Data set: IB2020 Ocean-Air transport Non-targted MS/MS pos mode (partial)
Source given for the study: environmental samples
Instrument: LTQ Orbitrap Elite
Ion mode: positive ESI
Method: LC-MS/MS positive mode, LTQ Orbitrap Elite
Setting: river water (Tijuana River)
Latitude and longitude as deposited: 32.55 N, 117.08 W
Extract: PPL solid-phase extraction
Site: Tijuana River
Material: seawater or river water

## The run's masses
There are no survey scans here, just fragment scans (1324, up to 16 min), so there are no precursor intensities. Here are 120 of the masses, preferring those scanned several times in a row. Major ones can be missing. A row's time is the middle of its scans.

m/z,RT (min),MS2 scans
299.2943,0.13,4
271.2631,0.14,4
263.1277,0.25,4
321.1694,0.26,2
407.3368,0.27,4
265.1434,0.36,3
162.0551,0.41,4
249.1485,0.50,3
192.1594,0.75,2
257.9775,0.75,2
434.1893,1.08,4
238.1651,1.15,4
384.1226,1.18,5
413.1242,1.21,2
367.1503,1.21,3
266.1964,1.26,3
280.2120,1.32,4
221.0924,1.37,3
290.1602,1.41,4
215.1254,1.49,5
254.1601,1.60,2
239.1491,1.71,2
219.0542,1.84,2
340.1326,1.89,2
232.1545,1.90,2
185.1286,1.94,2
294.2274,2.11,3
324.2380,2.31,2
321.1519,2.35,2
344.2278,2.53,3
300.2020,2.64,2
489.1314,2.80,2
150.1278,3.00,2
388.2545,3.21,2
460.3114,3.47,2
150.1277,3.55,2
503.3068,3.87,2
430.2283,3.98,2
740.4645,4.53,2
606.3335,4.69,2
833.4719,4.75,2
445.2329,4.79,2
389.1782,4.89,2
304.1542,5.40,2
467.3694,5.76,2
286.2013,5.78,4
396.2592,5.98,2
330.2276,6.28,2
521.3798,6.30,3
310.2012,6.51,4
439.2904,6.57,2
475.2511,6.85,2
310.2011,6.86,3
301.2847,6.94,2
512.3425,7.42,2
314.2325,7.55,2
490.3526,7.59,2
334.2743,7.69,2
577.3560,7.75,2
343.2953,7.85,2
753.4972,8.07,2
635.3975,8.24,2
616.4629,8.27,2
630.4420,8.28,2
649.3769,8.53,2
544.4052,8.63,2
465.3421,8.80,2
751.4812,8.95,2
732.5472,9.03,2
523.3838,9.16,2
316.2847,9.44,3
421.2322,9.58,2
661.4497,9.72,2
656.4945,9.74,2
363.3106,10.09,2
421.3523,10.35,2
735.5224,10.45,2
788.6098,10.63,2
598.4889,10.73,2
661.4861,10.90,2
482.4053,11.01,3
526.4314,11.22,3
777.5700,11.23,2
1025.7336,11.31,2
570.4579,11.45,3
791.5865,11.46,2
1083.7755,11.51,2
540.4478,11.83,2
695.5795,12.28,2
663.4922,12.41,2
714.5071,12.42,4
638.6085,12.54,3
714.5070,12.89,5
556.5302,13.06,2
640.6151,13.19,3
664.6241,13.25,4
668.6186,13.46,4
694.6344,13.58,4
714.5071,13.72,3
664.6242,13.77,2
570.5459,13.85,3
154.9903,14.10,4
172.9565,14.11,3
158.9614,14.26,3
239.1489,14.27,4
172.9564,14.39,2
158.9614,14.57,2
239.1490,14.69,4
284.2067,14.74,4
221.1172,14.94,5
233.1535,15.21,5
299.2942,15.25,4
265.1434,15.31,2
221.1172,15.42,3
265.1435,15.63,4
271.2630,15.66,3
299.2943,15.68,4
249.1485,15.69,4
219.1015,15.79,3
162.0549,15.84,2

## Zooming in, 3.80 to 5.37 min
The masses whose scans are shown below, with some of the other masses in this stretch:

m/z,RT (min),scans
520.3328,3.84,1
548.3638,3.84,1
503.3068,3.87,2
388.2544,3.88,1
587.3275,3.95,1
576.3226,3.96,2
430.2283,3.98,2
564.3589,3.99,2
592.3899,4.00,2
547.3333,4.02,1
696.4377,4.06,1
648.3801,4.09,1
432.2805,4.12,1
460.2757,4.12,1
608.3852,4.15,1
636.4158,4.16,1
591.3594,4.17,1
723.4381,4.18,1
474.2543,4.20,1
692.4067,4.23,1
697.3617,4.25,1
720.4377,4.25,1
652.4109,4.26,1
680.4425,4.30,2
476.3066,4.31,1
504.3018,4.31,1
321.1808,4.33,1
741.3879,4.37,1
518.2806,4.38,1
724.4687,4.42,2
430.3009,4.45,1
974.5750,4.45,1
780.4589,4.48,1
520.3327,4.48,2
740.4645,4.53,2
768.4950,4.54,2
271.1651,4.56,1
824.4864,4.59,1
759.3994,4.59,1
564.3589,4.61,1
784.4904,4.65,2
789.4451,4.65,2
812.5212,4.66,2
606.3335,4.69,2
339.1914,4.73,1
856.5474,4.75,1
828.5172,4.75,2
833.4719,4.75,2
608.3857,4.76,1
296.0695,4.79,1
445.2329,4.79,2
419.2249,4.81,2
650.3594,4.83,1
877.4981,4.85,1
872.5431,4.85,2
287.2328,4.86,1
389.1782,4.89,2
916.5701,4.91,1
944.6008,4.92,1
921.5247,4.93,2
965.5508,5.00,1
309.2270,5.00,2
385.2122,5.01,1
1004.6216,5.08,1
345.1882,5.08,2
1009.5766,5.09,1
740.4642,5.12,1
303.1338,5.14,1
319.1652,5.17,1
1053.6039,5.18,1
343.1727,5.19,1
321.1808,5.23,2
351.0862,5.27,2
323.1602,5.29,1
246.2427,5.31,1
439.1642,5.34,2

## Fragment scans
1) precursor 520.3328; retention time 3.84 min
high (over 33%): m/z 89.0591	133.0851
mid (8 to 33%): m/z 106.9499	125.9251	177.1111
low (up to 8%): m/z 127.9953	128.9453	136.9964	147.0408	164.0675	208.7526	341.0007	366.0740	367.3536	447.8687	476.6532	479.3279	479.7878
[M+NH4]+ of C22H46O12, probably undecaethylene glycol, OCCOCCOCCOCCOCCOCCOCCOCCOCCOCCOCCO. Confidence 0.90. Class: Organooxygen compounds. This scan alone may not settle the call.
Fragment ions: 177.1111 C8H17O4+; 133.0851 C6H13O3+; 89.0591 C4H9O2+
Possible structures for C22H46O12 [M+NH4]+ (probability): undecaethylene glycol, OCCOCCOCCOCCOCCOCCOCCOCCOCCOCCOCCO (90%); none of these (10%)

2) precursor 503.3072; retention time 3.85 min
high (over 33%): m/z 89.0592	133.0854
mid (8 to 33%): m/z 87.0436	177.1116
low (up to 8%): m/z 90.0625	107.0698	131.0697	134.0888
Comes out with scan 1, and together they fit one molecule, C22H46O12, as [M+NH4]+ there and [M+H]+ here. Putatively undecaethylene glycol (C22H46O12, [M+H]+): OCCOCCOCCOCCOCCOCCOCCOCCOCCOCCOCCO.
Fragment ions: 177.1116 C8H17O4+; 133.0854 C6H13O3+; 131.0697 C6H11O3+; 107.0698 C4H11O3+; 89.0592 C4H9O2+; 87.0436 C4H7O2+

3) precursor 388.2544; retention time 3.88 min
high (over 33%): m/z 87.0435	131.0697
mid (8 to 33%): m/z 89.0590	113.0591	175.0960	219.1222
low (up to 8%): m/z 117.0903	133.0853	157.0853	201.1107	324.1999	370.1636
[M+NH4]+ of C16H34O9; a weak lead is Octaethylene glycol, OCCOCCOCCOCCOCCOCCOCCOCCO or something close to it. Confidence 0.65.
Fragment ions: 175.0960 C8H15O4+; 133.0853 C6H13O3+; 131.0697 C6H11O3+; 113.0591 C6H9O2+; 89.0590 C4H9O2+; 87.0435 C4H7O2+
Possible structures for C16H34O9 [M+NH4]+ (probability): Octaethylene glycol, OCCOCCOCCOCCOCCOCCOCCOCCO (33%); none of these (67%)

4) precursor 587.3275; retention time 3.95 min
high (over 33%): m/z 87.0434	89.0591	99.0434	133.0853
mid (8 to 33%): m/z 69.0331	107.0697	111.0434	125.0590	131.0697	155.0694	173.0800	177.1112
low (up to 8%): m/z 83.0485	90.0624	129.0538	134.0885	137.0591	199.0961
Ion C26H51O14+, likely [M+H]+ of C26H50O14; structure open. Confidence 0.90.
Fragment ions: 199.0961 C10H15O4+; 177.1112 C8H17O4+; 173.0800 C8H13O4+; 155.0694 C8H11O3+; 137.0591 C8H9O2+; 133.0853 C6H13O3+; 131.0697 C6H11O3+; 129.0538 C6H9O3+; 125.0590 C7H9O2+; 111.0434 C6H7O2+; 107.0697 C4H11O3+; 99.0434 C5H7O2+; 89.0591 C4H9O2+; 87.0434 C4H7O2+; 83.0485 C5H7O+; 69.0331 C4H5O+
Possible structures for C26H50O14 [M+H]+ (probability): OCCOCCOCCOCCOCCOC1COC2C(OCCOCCOCCOCCOCCO)COC12 (in silico) (9%); O=C(CCCCC(=O)OCCOCCOCCOCCOCCO)OCCOCCOCCOCCOCCO (in silico) (4%); none of these (87%)

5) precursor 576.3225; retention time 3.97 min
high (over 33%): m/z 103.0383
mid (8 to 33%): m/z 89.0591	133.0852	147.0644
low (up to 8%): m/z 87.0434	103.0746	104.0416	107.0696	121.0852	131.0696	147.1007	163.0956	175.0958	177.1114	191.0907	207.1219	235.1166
[M+NH4]+ of C24H46O14; a weak lead is COC(=O)CCOCCOCCOCCOCCOCCOCCOCCOCCOCCOCC(=O)O or something close to it. Confidence 0.50.
Fragment ions: 235.1166 C10H19O6+; 207.1219 C9H19O5+; 191.0907 C8H15O5+; 163.0956 C7H15O4+; 147.1007 C7H15O3+; 147.0644 C6H11O4+; 133.0852 C6H13O3+; 131.0696 C6H11O3+; 103.0746 C5H11O2+; 103.0383 C4H7O3+; 89.0591 C4H9O2+; 87.0434 C4H7O2+
Possible structures for C24H46O14 [M+NH4]+ (probability): COC(=O)CCOCCOCCOCCOCCOCCOCCOCCOCCOCCOCC(=O)O (27%); O=CCOCCOCCOCCOCCOCCOCCOCCOCCOCCOCCOCC(=O)O (14%); CC(=O)OCCOCCOCCOCCOCCOCCOCCOCCOCCOCCOCC(=O)O (14%); COC(=O)COCCOCCOCCOCCOCCOCCOCCOCCOCCOCC(=O)OC (4%); none of these (41%)

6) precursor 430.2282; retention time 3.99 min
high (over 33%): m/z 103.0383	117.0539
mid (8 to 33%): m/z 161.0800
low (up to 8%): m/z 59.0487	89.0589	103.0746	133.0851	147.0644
[M+NH4]+ of C17H32O11, probably COC(=O)COCCOCCOCCOCCOCCOCCOCC(=O)O. Confidence 0.74.
Fragment ions: 161.0800 C7H13O4+; 147.0644 C6H11O4+; 117.0539 C5H9O3+; 103.0746 C5H11O2+; 103.0383 C4H7O3+
Possible structures for C17H32O11 [M+NH4]+ (probability): COC(=O)COCCOCCOCCOCCOCCOCCOCC(=O)O (74%); none of these (26%)

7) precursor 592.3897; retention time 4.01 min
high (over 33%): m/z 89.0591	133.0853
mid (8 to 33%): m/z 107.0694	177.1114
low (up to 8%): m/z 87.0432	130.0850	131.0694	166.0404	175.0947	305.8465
Ion C26H58NO13+, likely [M+NH4]+ of C26H54O13; structure open. Confidence 0.75. Class: Organooxygen compounds.
Fragment ions: 177.1114 C8H17O4+; 133.0853 C6H13O3+; 131.0694 C6H11O3+; 107.0694 C4H11O3+; 89.0591 C4H9O2+; 87.0432 C4H7O2+
Possible structures for C26H54O13 [M+NH4]+ (probability): CCOCCOCCOCCOCCOCCOCCOCCOCCOCCOCCOCCOCCO (43%); OCCOCCOCCOCCOCCOCCCCOCCOCCOCCOCCOCCOCCO (5%); none of these (52%)

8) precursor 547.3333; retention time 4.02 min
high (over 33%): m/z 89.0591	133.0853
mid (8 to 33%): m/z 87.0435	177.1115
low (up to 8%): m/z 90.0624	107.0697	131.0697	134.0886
[M+H]+ of C24H50O13, probably dodecaethylene glycol, OCCOCCOCCOCCOCCOCCOCCOCCOCCOCCOCCOCCO. Confidence 0.84. Class: Organooxygen compounds.
Fragment ions: 177.1115 C8H17O4+; 133.0853 C6H13O3+; 131.0697 C6H11O3+; 107.0697 C4H11O3+; 89.0591 C4H9O2+; 87.0435 C4H7O2+
Possible structures for C24H50O13 [M+H]+ (probability): dodecaethylene glycol, OCCOCCOCCOCCOCCOCCOCCOCCOCCOCCOCCOCCO (84%); none of these (16%)

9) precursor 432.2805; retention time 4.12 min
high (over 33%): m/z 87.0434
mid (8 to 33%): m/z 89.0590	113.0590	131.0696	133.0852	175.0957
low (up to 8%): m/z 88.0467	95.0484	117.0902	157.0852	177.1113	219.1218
[M+NH4]+ of C18H38O10; best candidate, uncertain: Nonaethylene glycol, OCCOCCOCCOCCOCCOCCOCCOCCOCCO. Confidence 0.63. Class: Organooxygen compounds.
Fragment ions: 175.0957 C8H15O4+; 157.0852 C8H13O3+; 133.0852 C6H13O3+; 131.0696 C6H11O3+; 113.0590 C6H9O2+; 89.0590 C4H9O2+; 87.0434 C4H7O2+
Possible structures for C18H38O10 [M+NH4]+ (probability): Nonaethylene glycol, OCCOCCOCCOCCOCCOCCOCCOCCOCCO (63%); none of these (37%)

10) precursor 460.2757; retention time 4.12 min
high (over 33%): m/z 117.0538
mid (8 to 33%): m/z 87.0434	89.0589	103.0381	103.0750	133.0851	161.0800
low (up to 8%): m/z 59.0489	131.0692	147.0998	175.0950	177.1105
[M+NH4]+ of C19H38O11, probably COC(=O)COCCOCCOCCOCCOCCOCCOCCOCCO. Confidence 0.72.
Fragment ions: 177.1105 C8H17O4+; 175.0950 C8H15O4+; 161.0800 C7H13O4+; 133.0851 C6H13O3+; 131.0692 C6H11O3+; 117.0538 C5H9O3+; 103.0750 C5H11O2+; 103.0381 C4H7O3+; 89.0589 C4H9O2+; 87.0434 C4H7O2+; 59.0489 C3H7O+
Possible structures for C19H38O11 [M+NH4]+ (probability): COC(=O)COCCOCCOCCOCCOCCOCCOCCOCCO (72%); O=C(O)CCOCCOCCOCCOCCOCCOCCOCCOCCO (5%); none of these (23%)

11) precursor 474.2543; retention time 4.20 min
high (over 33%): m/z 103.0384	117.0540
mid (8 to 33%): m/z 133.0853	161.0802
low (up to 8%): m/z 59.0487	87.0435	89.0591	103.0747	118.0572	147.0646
[M+NH4]+ of C19H36O12, probably COC(=O)COCCOCCOCCOCCOCCOCCOCCOCC(=O)O. Confidence 0.72.
Fragment ions: 161.0802 C7H13O4+; 147.0646 C6H11O4+; 133.0853 C6H13O3+; 117.0540 C5H9O3+; 103.0747 C5H11O2+; 103.0384 C4H7O3+; 89.0591 C4H9O2+
Possible structures for C19H36O12 [M+NH4]+ (probability): COC(=O)COCCOCCOCCOCCOCCOCCOCCOCC(=O)O (72%); none of these (28%)

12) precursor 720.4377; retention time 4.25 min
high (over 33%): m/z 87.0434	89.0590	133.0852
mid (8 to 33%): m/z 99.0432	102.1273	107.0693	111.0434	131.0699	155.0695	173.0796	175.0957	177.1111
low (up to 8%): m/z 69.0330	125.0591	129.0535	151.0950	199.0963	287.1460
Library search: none. Ranked ion formulas (unconfirmed): C32H66NO16+ 0.65. If C32H66NO16+: fragments: 199.0963 C10H15O4+, 177.1111 C8H17O4+, 175.0957 C8H15O4+, 173.0796 C8H13O4+, 155.0695 C8H11O3+, 151.0950 C6H15O4+, 133.0852 C6H13O3+, 131.0699 C6H11O3+, 129.0535 C6H9O3+, 125.0591 C7H9O2+, 111.0434 C6H7O2+, 107.0693 C4H11O3+, 99.0432 C5H7O2+, 89.0590 C4H9O2+, 87.0434 C4H7O2+, 69.0330 C4H5O+.

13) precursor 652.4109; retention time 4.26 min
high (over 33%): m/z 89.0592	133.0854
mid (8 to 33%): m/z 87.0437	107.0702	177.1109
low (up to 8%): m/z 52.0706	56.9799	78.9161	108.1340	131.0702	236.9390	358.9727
[M+NH4]+ of C28H58O15, probably HO-PEG14-OH, OCCOCCOCCOCCOCCOCCOCCOCCOCCOCCOCCOCCOCCOCCO. Confidence 0.85.
Fragment ions: 177.1109 C8H17O4+; 133.0854 C6H13O3+; 131.0702 C6H11O3+; 107.0702 C4H11O3+; 89.0592 C4H9O2+; 87.0437 C4H7O2+
Possible structures for C28H58O15 [M+NH4]+ (probability): HO-PEG14-OH, OCCOCCOCCOCCOCCOCCOCCOCCOCCOCCOCCOCCOCCOCCO (85%); none of these (15%)

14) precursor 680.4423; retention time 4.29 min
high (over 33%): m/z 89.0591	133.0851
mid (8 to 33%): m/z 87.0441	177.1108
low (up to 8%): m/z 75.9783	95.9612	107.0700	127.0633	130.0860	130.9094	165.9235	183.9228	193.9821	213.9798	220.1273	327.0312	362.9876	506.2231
[M+NH4]+ of C30H62O15; a weak lead is OCCOCCOCCOCCOCCOCCOCCCCOCCOCCOCCOCCOCCOCCOCCO or something close to it. Confidence 0.52. Class: Organooxygen compounds.
Fragment ions: 177.1108 C8H17O4+; 133.0851 C6H13O3+; 107.0700 C4H11O3+; 89.0591 C4H9O2+; 87.0441 C4H7O2+

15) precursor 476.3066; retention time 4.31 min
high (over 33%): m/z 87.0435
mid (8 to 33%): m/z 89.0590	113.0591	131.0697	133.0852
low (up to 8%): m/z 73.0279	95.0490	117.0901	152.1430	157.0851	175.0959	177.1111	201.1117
[M+NH4]+ of C20H42O11, probably decaethylene glycol, OCCOCCOCCOCCOCCOCCOCCOCCOCCOCCO. Confidence 0.73.
Fragment ions: 201.1117 C10H17O4+; 175.0959 C8H15O4+; 157.0851 C8H13O3+; 152.1430 C10H18N+; 133.0852 C6H13O3+; 131.0697 C6H11O3+; 113.0591 C6H9O2+; 89.0590 C4H9O2+; 87.0435 C4H7O2+
Possible structures for C20H42O11 [M+NH4]+ (probability): decaethylene glycol, OCCOCCOCCOCCOCCOCCOCCOCCOCCOCCO (73%); COC(COCCOCCOCCOCCOCCOCCOCCOCCO)OC (3%); none of these (24%)

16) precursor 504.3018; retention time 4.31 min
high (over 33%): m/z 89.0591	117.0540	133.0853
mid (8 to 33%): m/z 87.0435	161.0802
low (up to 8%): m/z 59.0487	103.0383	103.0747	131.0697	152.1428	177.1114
[M+NH4]+ of C21H42O12, probably COC(=O)COCCOCCOCCOCCOCCOCCOCCOCCOCCO. Confidence 0.78.
Fragment ions: 177.1114 C8H17O4+; 161.0802 C7H13O4+; 133.0853 C6H13O3+; 131.0697 C6H11O3+; 117.0540 C5H9O3+; 103.0747 C5H11O2+; 103.0383 C4H7O3+; 89.0591 C4H9O2+; 87.0435 C4H7O2+; 59.0487 C3H7O+
Possible structures for C21H42O12 [M+NH4]+ (probability): COC(=O)COCCOCCOCCOCCOCCOCCOCCOCCOCCO (78%); none of these (22%)

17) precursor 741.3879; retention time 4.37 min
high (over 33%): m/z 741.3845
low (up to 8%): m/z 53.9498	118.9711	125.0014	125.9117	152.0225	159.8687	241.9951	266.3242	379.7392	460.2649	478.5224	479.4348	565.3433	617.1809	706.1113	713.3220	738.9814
Best ion formula, uncertain: C32H62NaO17+. Another ion of the same compound would help confirm this.

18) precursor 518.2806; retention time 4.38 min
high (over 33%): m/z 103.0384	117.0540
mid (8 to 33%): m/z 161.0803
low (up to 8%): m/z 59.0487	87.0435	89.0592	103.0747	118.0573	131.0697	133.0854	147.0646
[M+NH4]+ of C21H40O13; best candidate, uncertain: COC(=O)COCCOCCOCCOCCOCCOCCOCCOCCOCC(=O)O. Confidence 0.67.
Fragment ions: 161.0803 C7H13O4+; 147.0646 C6H11O4+; 133.0854 C6H13O3+; 117.0540 C5H9O3+; 103.0747 C5H11O2+; 103.0384 C4H7O3+; 89.0592 C4H9O2+; 59.0487 C3H7O+
Possible structures for C21H40O13 [M+NH4]+ (probability): COC(=O)COCCOCCOCCOCCOCCOCCOCCOCCOCC(=O)O (67%); none of these (33%)

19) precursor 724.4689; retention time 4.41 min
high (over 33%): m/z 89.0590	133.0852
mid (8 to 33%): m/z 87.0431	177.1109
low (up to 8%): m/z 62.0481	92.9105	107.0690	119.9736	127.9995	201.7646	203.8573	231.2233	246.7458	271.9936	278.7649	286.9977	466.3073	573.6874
Best ion formula, uncertain: C32H70NO16+. Confidence 0.59.
Fragment ions: 177.1109 C8H17O4+; 133.0852 C6H13O3+; 107.0690 C4H11O3+; 89.0590 C4H9O2+; 87.0431 C4H7O2+
Possible structures for C32H66O16 [M+NH4]+ (probability): OCCOCCOCCOCCOCCOCCOCCOCCCCOCCOCCOCCOCCOCCOCCOCCO (in silico) (11%); CCOCCOCCOCCOCCOCCOCCOCCOCCOCCOCCOCCOCCOCCOCCOCCO (4%); none of these (85%)

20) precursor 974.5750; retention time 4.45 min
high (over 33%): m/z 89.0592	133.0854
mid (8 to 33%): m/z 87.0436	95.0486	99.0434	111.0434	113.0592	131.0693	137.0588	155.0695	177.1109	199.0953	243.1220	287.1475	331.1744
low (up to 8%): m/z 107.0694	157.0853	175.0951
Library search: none. No confident formula. By mass alone: 157.0853 C8H13O3+, 155.0695 C8H11O3+, 133.0854 C6H13O3+, 131.0693 C6H11O3+, 113.0592 C6H9O2+, 111.0434 C6H7O2+, 107.0694 C4H11O3+, 99.0434 C5H7O2+, 95.0486 C6H7O+, 89.0592 C4H9O2+, 87.0436 C4H7O2+.

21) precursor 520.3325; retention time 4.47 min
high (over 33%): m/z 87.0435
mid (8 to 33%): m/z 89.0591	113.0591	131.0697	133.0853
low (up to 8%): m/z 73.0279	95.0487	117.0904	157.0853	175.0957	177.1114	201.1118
[M+NH4]+ of C22H46O12, probably undecaethylene glycol, OCCOCCOCCOCCOCCOCCOCCOCCOCCOCCOCCO. Confidence 0.71. Class: Organooxygen compounds.
Fragment ions: 177.1114 C8H17O4+; 175.0957 C8H15O4+; 157.0853 C8H13O3+; 133.0853 C6H13O3+; 131.0697 C6H11O3+; 117.0904 C6H13O2+; 113.0591 C6H9O2+; 95.0487 C6H7O+; 89.0591 C4H9O2+; 87.0435 C4H7O2+
Possible structures for C22H46O12 [M+NH4]+ (probability): undecaethylene glycol, OCCOCCOCCOCCOCCOCCOCCOCCOCCOCCOCCO (71%); none of these (29%)

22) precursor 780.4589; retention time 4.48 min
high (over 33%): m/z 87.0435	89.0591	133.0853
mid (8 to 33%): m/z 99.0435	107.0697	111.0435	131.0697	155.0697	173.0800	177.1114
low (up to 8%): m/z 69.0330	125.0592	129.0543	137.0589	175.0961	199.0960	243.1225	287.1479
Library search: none. No confident formula. By mass alone: 173.0800 C8H13O4+, 155.0697 C8H11O3+, 133.0853 C6H13O3+, 131.0697 C6H11O3+, 129.0543 C6H9O3+, 125.0592 C7H9O2+, 111.0435 C6H7O2+, 107.0697 C4H11O3+, 99.0435 C5H7O2+, 89.0591 C4H9O2+, 87.0435 C4H7O2+, 69.0330 C4H5O+.

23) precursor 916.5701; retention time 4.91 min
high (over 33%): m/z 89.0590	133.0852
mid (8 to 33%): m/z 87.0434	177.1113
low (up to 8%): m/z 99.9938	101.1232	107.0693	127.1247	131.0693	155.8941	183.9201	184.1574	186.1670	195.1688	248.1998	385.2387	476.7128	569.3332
[M+NH4]+ of C40H82O21, probably OCCOCCOCCOCCOCCOCCOCCOCCOCCOCCOCCOCCOCCOCCOCCOCCOCCOCCOCCOCCO. Confidence 0.74.
Fragment ions: 248.1998 C16H26NO+; 177.1113 C8H17O4+; 133.0852 C6H13O3+; 131.0693 C6H11O3+; 107.0693 C4H11O3+; 89.0590 C4H9O2+; 87.0434 C4H7O2+
Possible structures for C40H82O21 [M+NH4]+ (probability): OCCOCCOCCOCCOCCOCCOCCOCCOCCOCCOCCOCCOCCOCCOCCOCCOCCOCCOCCOCCO (74%); none of these (26%)

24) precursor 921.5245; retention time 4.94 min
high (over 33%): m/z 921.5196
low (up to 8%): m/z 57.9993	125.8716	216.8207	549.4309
Comes out with scan 23, and the two masses fit one molecule, C40H82O21, as [M+NH4]+ there and [M+Na]+ here. That would make the ion C40H82NaO21+.

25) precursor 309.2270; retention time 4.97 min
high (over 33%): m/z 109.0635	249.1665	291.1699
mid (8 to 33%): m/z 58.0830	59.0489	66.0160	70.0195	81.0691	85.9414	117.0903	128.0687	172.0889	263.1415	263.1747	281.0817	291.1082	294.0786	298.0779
Ion formula C15H33O6+; adduct and structure open. This scan alone may not settle the call.

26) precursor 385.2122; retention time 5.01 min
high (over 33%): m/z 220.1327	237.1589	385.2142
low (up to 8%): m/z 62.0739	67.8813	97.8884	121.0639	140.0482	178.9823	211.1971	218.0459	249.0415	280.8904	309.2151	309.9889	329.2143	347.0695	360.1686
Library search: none. Ranked ion formulas (unconfirmed): C22H29N2O4+ 0.65. Top candidate: [M+H]+ of C22H28N2O4. If C22H29N2O4+: assigned ions: 237.1589 C13H21N2O2+, 220.1327 C13H18NO2+, 140.0482 C10H6N+, 121.0639 C8H9O+.

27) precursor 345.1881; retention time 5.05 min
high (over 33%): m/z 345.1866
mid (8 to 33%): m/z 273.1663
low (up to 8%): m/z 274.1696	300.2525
Ion C15H30NaO7+, likely [M+Na]+ of C15H30O7; structure open. This scan alone may not settle the call. Confidence 0.75.
Fragment ions: 345.1866 C15H30NaO7+ (precursor); 273.1663 C12H26NaO5+
Possible structures for C15H30O7 [M+Na]+ (probability): CCCCOCCOCCOCCOCCOCCC(=O)O (38%); none of these (62%)

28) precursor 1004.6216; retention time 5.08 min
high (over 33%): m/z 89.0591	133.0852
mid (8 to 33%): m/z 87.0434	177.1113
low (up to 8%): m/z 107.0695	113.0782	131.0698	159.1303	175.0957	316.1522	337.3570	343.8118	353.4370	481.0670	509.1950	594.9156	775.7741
[M+NH4]+ of C44H90O23, probably OCCOCCOCCOCCOCCOCCOCCOCCOCCOCCOCCOCCOCCOCCOCCOCCOCCOCCOCCOCCOCCOCCO. Confidence 0.74.
Fragment ions: 316.1522 C18H22NO4+; 177.1113 C8H17O4+; 175.0957 C8H15O4+; 133.0852 C6H13O3+; 107.0695 C4H11O3+; 89.0591 C4H9O2+; 87.0434 C4H7O2+
Possible structures for C44H90O23 [M+NH4]+ (probability): OCCOCCOCCOCCOCCOCCOCCOCCOCCOCCOCCOCCOCCOCCOCCOCCOCCOCCOCCOCCOCCOCCO (74%); none of these (26%)

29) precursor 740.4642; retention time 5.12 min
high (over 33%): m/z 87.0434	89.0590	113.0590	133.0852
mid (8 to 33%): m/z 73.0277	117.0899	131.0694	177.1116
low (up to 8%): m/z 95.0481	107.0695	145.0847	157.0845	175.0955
[M+NH4]+ of C32H66O17; best candidate, uncertain: HO-PEG16-OH, OCCOCCOCCOCCOCCOCCOCCOCCOCCOCCOCCOCCOCCOCCOCCOCCO. Confidence 0.60. Class: Organooxygen compounds.
Fragment ions: 177.1116 C8H17O4+; 175.0955 C8H15O4+; 157.0845 C8H13O3+; 133.0852 C6H13O3+; 131.0694 C6H11O3+; 117.0899 C6H13O2+; 113.0590 C6H9O2+; 107.0695 C4H11O3+; 95.0481 C6H7O+; 89.0590 C4H9O2+; 87.0434 C4H7O2+; 73.0277 C3H5O2+
Possible structures for C32H66O17 [M+NH4]+ (probability): HO-PEG16-OH, OCCOCCOCCOCCOCCOCCOCCOCCOCCOCCOCCOCCOCCOCCOCCOCCO (60%); CCOC(O)COCCOCCOCCOCCOCCOCCOCCOCCOCCOCCOCCOCCOCCOCCO (5%); none of these (35%)

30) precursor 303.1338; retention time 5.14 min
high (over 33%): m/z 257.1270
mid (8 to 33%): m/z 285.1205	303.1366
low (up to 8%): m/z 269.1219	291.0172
Best ion formula, uncertain: C16H19N2O4+. Confidence 0.72.
Fragment ions: 257.1270 C15H17N2O2+

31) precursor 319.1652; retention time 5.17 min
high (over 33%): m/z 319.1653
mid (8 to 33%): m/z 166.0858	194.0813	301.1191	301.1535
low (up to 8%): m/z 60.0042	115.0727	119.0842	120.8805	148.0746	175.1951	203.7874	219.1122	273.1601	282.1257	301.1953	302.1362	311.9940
Best ion formula, uncertain: C17H23N2O4+.

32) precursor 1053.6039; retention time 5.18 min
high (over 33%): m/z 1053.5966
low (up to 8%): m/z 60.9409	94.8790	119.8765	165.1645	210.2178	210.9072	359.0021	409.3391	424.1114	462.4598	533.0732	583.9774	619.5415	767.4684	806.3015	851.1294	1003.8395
Best ion formula, uncertain: C46H94NaO24+. Another ion of the same compound would help confirm this.

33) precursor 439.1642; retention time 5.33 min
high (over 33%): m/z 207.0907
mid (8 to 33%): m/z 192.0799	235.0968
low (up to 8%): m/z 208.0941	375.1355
[M+H]+ of C22H23ClN6O2; a weak lead is CC(O)CCc1nc(Cl)c(CO)n1Cc1ccc(-c2ccccc2-c2nn[nH]n2)cc1 or something close to it. Confidence 0.52.
Fragment ions: 235.0968 C14H11N4+; 207.0907 C14H11N2+; 192.0799 C14H10N+
Possible structures for C22H23ClN6O2 [M+H]+ (probability): CC(O)CCc1nc(Cl)c(CO)n1Cc1ccc(-c2ccccc2-c2nn[nH]n2)cc1 (41%); CCCC(O)c1nc(Cl)c(CO)n1Cc1ccc(-c2ccccc2-c2nn[nH]n2)cc1 (6%); none of these (53%)

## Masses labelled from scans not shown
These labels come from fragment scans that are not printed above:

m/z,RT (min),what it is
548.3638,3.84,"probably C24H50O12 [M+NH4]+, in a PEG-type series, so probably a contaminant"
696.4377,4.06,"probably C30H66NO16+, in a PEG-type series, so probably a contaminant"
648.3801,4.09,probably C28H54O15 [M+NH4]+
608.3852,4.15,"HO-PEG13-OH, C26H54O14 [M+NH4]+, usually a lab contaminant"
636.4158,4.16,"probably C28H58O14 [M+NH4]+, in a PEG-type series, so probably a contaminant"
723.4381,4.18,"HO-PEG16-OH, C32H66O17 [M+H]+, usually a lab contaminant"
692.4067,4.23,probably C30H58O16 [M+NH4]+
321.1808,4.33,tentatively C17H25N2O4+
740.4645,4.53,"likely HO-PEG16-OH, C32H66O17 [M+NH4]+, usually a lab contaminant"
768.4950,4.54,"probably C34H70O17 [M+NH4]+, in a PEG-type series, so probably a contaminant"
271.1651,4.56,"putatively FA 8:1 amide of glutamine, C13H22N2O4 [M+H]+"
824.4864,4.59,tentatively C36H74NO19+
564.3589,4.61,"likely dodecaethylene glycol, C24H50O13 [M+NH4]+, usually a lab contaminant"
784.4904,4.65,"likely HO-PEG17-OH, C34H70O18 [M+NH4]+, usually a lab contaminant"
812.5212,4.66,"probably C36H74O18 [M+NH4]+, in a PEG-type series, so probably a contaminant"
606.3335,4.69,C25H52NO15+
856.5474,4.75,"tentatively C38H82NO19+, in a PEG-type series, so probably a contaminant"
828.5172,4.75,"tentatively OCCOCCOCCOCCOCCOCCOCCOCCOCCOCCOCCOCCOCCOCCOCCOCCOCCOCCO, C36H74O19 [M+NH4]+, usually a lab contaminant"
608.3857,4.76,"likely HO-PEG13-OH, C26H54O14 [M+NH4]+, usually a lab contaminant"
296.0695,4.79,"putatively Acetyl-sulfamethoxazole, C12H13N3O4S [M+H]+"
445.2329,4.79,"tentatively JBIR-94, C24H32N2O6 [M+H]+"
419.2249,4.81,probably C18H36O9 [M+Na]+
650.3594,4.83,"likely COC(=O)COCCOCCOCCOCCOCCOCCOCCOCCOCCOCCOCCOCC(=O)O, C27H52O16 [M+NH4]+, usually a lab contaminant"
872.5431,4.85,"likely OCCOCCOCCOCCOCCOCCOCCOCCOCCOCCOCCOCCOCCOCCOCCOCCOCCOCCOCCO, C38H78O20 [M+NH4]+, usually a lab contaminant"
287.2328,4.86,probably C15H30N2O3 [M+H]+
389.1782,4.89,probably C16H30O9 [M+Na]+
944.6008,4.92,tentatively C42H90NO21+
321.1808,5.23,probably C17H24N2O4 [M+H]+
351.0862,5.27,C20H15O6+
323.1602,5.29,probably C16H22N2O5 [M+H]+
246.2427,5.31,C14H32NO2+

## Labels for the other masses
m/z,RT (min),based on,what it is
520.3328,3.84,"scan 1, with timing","probably [M+NH4]+ of the molecule that gives 503.3068 (putatively undecaethylene glycol), usually a lab contaminant"
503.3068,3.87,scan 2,"putatively undecaethylene glycol, C22H46O12 [M+H]+, usually a lab contaminant"
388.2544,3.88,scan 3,"tentatively Octaethylene glycol or an isomer, C16H34O9 [M+NH4]+, usually a lab contaminant"
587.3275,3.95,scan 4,probably C26H50O14 [M+H]+
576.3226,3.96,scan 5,"tentatively COC(=O)CCOCCOCCOCCOCCOCCOCCOCCOCCOCCOCC(=O)O or an isomer, C24H46O14 [M+NH4]+, usually a lab contaminant"
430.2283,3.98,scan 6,"likely COC(=O)COCCOCCOCCOCCOCCOCCOCC(=O)O, C17H32O11 [M+NH4]+, usually a lab contaminant"
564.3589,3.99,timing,"probably [M+NH4]+ of the molecule that gives 547.3333 (likely dodecaethylene glycol), usually a lab contaminant"
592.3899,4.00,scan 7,"probably C26H54O13 [M+NH4]+, in a PEG-type series, so probably a contaminant"
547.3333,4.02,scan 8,"likely dodecaethylene glycol, C24H50O13 [M+H]+, usually a lab contaminant"
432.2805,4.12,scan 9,"tentatively Nonaethylene glycol, C18H38O10 [M+NH4]+, usually a lab contaminant"
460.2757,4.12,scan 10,"likely COC(=O)COCCOCCOCCOCCOCCOCCOCCOCCO, C19H38O11 [M+NH4]+, usually a lab contaminant"
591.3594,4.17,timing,"probably [M+H]+ of the molecule that gives 608.3852 (HO-PEG13-OH), usually a lab contaminant"
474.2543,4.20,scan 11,"likely COC(=O)COCCOCCOCCOCCOCCOCCOCCOCC(=O)O, C19H36O12 [M+NH4]+, usually a lab contaminant"
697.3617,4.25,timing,probably [M+Na]+ of the molecule that gives 692.4067 (C30H58O16)
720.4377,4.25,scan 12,unassigned
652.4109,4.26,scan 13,"likely HO-PEG14-OH, C28H58O15 [M+NH4]+, usually a lab contaminant"
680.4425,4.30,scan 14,"tentatively OCCOCCOCCOCCOCCOCCOCCCCOCCOCCOCCOCCOCCOCCOCCO or an isomer, C30H62O15 [M+NH4]+, usually a lab contaminant"
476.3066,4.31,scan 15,"likely decaethylene glycol, C20H42O11 [M+NH4]+, usually a lab contaminant"
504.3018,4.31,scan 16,"likely COC(=O)COCCOCCOCCOCCOCCOCCOCCOCCOCCO, C21H42O12 [M+NH4]+, usually a lab contaminant"
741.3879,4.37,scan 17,tentatively C32H62NaO17+
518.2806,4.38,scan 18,"tentatively COC(=O)COCCOCCOCCOCCOCCOCCOCCOCCOCC(=O)O, C21H40O13 [M+NH4]+, usually a lab contaminant"
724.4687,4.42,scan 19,"tentatively C32H70NO16+, in a PEG-type series, so probably a contaminant"
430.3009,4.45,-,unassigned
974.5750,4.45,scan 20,unassigned
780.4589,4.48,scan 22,unassigned
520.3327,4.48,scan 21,"likely undecaethylene glycol, C22H46O12 [M+NH4]+, usually a lab contaminant"
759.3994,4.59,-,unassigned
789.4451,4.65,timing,"probably [M+Na]+ of the molecule that gives 784.4904 (likely HO-PEG17-OH), usually a lab contaminant"
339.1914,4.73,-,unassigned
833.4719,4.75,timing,"probably [M+Na]+ of the molecule that gives 828.5172 (C36H74O19), usually a lab contaminant"
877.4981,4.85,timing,"probably [M+Na]+ of the molecule that gives 872.5431 (C38H78O20), usually a lab contaminant"
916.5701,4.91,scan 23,"likely OCCOCCOCCOCCOCCOCCOCCOCCOCCOCCOCCOCCOCCOCCOCCOCCOCCOCCOCCOCCO, C40H82O21 [M+NH4]+, usually a lab contaminant"
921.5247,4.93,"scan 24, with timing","probably [M+Na]+ of the molecule that gives 916.5701 (C40H82O21), usually a lab contaminant"
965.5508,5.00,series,"likely a PEG-type polymer or detergent, one of a series 44.026 Da apart in neutral mass"
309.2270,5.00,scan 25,probably C15H33O6+
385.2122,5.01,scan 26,unassigned
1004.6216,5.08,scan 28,"likely OCCOCCOCCOCCOCCOCCOCCOCCOCCOCCOCCOCCOCCOCCOCCOCCOCCOCCOCCOCCOCCOCCO, C44H90O23 [M+NH4]+, usually a lab contaminant"
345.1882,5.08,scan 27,probably C15H30O7 [M+Na]+
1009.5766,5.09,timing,"probably [M+Na]+ of the molecule that gives 1004.6216 (C44H90O23), usually a lab contaminant"
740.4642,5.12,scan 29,"tentatively HO-PEG16-OH, C32H66O17 [M+NH4]+, usually a lab contaminant"
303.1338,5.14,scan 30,tentatively C16H19N2O4+
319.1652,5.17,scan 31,tentatively C17H23N2O4+
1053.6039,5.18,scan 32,"tentatively C46H94NaO24+, in a PEG-type series, so probably a contaminant"
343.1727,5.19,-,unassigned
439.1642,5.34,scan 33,"tentatively CC(O)CCc1nc(Cl)c(CO)n1Cc1ccc(-c2ccccc2-c2nn[nH]n2)cc1 or an isomer, C22H23ClN6O2 [M+H]+"

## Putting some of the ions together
- At 3.87 min, 2 masses probably come from one molecule, putatively undecaethylene glycol (C22H46O12), usually a lab contaminant: 503.3068 [M+H]+ and 520.3328 [M+NH4]+.
- At 4.02 min, 2 masses probably come from one molecule, likely dodecaethylene glycol (C24H50O13), usually a lab contaminant: 547.3333 [M+H]+ and 564.3589 [M+NH4]+.
- At 4.15 min, 2 masses probably come from one molecule, HO-PEG13-OH (C26H54O14), usually a lab contaminant: 608.3852 [M+NH4]+ and 591.3594 [M+H]+.
- At 4.23 min, 2 masses probably come from one molecule, C30H58O16: 692.4067 [M+NH4]+ and 697.3617 [M+Na]+.
- At 4.65 min, 2 masses probably come from one molecule, likely HO-PEG17-OH (C34H70O18), usually a lab contaminant: 784.4904 [M+NH4]+ and 789.4451 [M+Na]+.
- At 4.75 min, 2 masses probably come from one molecule, tentatively OCCOCCOCCOCCOCCOCCOCCOCCOCCOCCOCCOCCOCCOCCOCCOCCOCCOCCO (C36H74O19), usually a lab contaminant: 828.5172 [M+NH4]+ and 833.4719 [M+Na]+.
- At 4.85 min, 2 masses probably come from one molecule, likely OCCOCCOCCOCCOCCOCCOCCOCCOCCOCCOCCOCCOCCOCCOCCOCCOCCOCCOCCO (C38H78O20), usually a lab contaminant: 872.5431 [M+NH4]+ and 877.4981 [M+Na]+.
- At 4.91 min, 2 masses probably come from one molecule, likely OCCOCCOCCOCCOCCOCCOCCOCCOCCOCCOCCOCCOCCOCCOCCOCCOCCOCCOCCOCCO (C40H82O21), usually a lab contaminant: 916.5701 [M+NH4]+ and 921.5247 [M+Na]+.
- At 5.08 min, 2 masses probably come from one molecule, likely OCCOCCOCCOCCOCCOCCOCCOCCOCCOCCOCCOCCOCCOCCOCCOCCOCCOCCOCCOCCOCCOCCO (C44H90O23), usually a lab contaminant: 1004.6216 [M+NH4]+ and 1009.5766 [M+Na]+.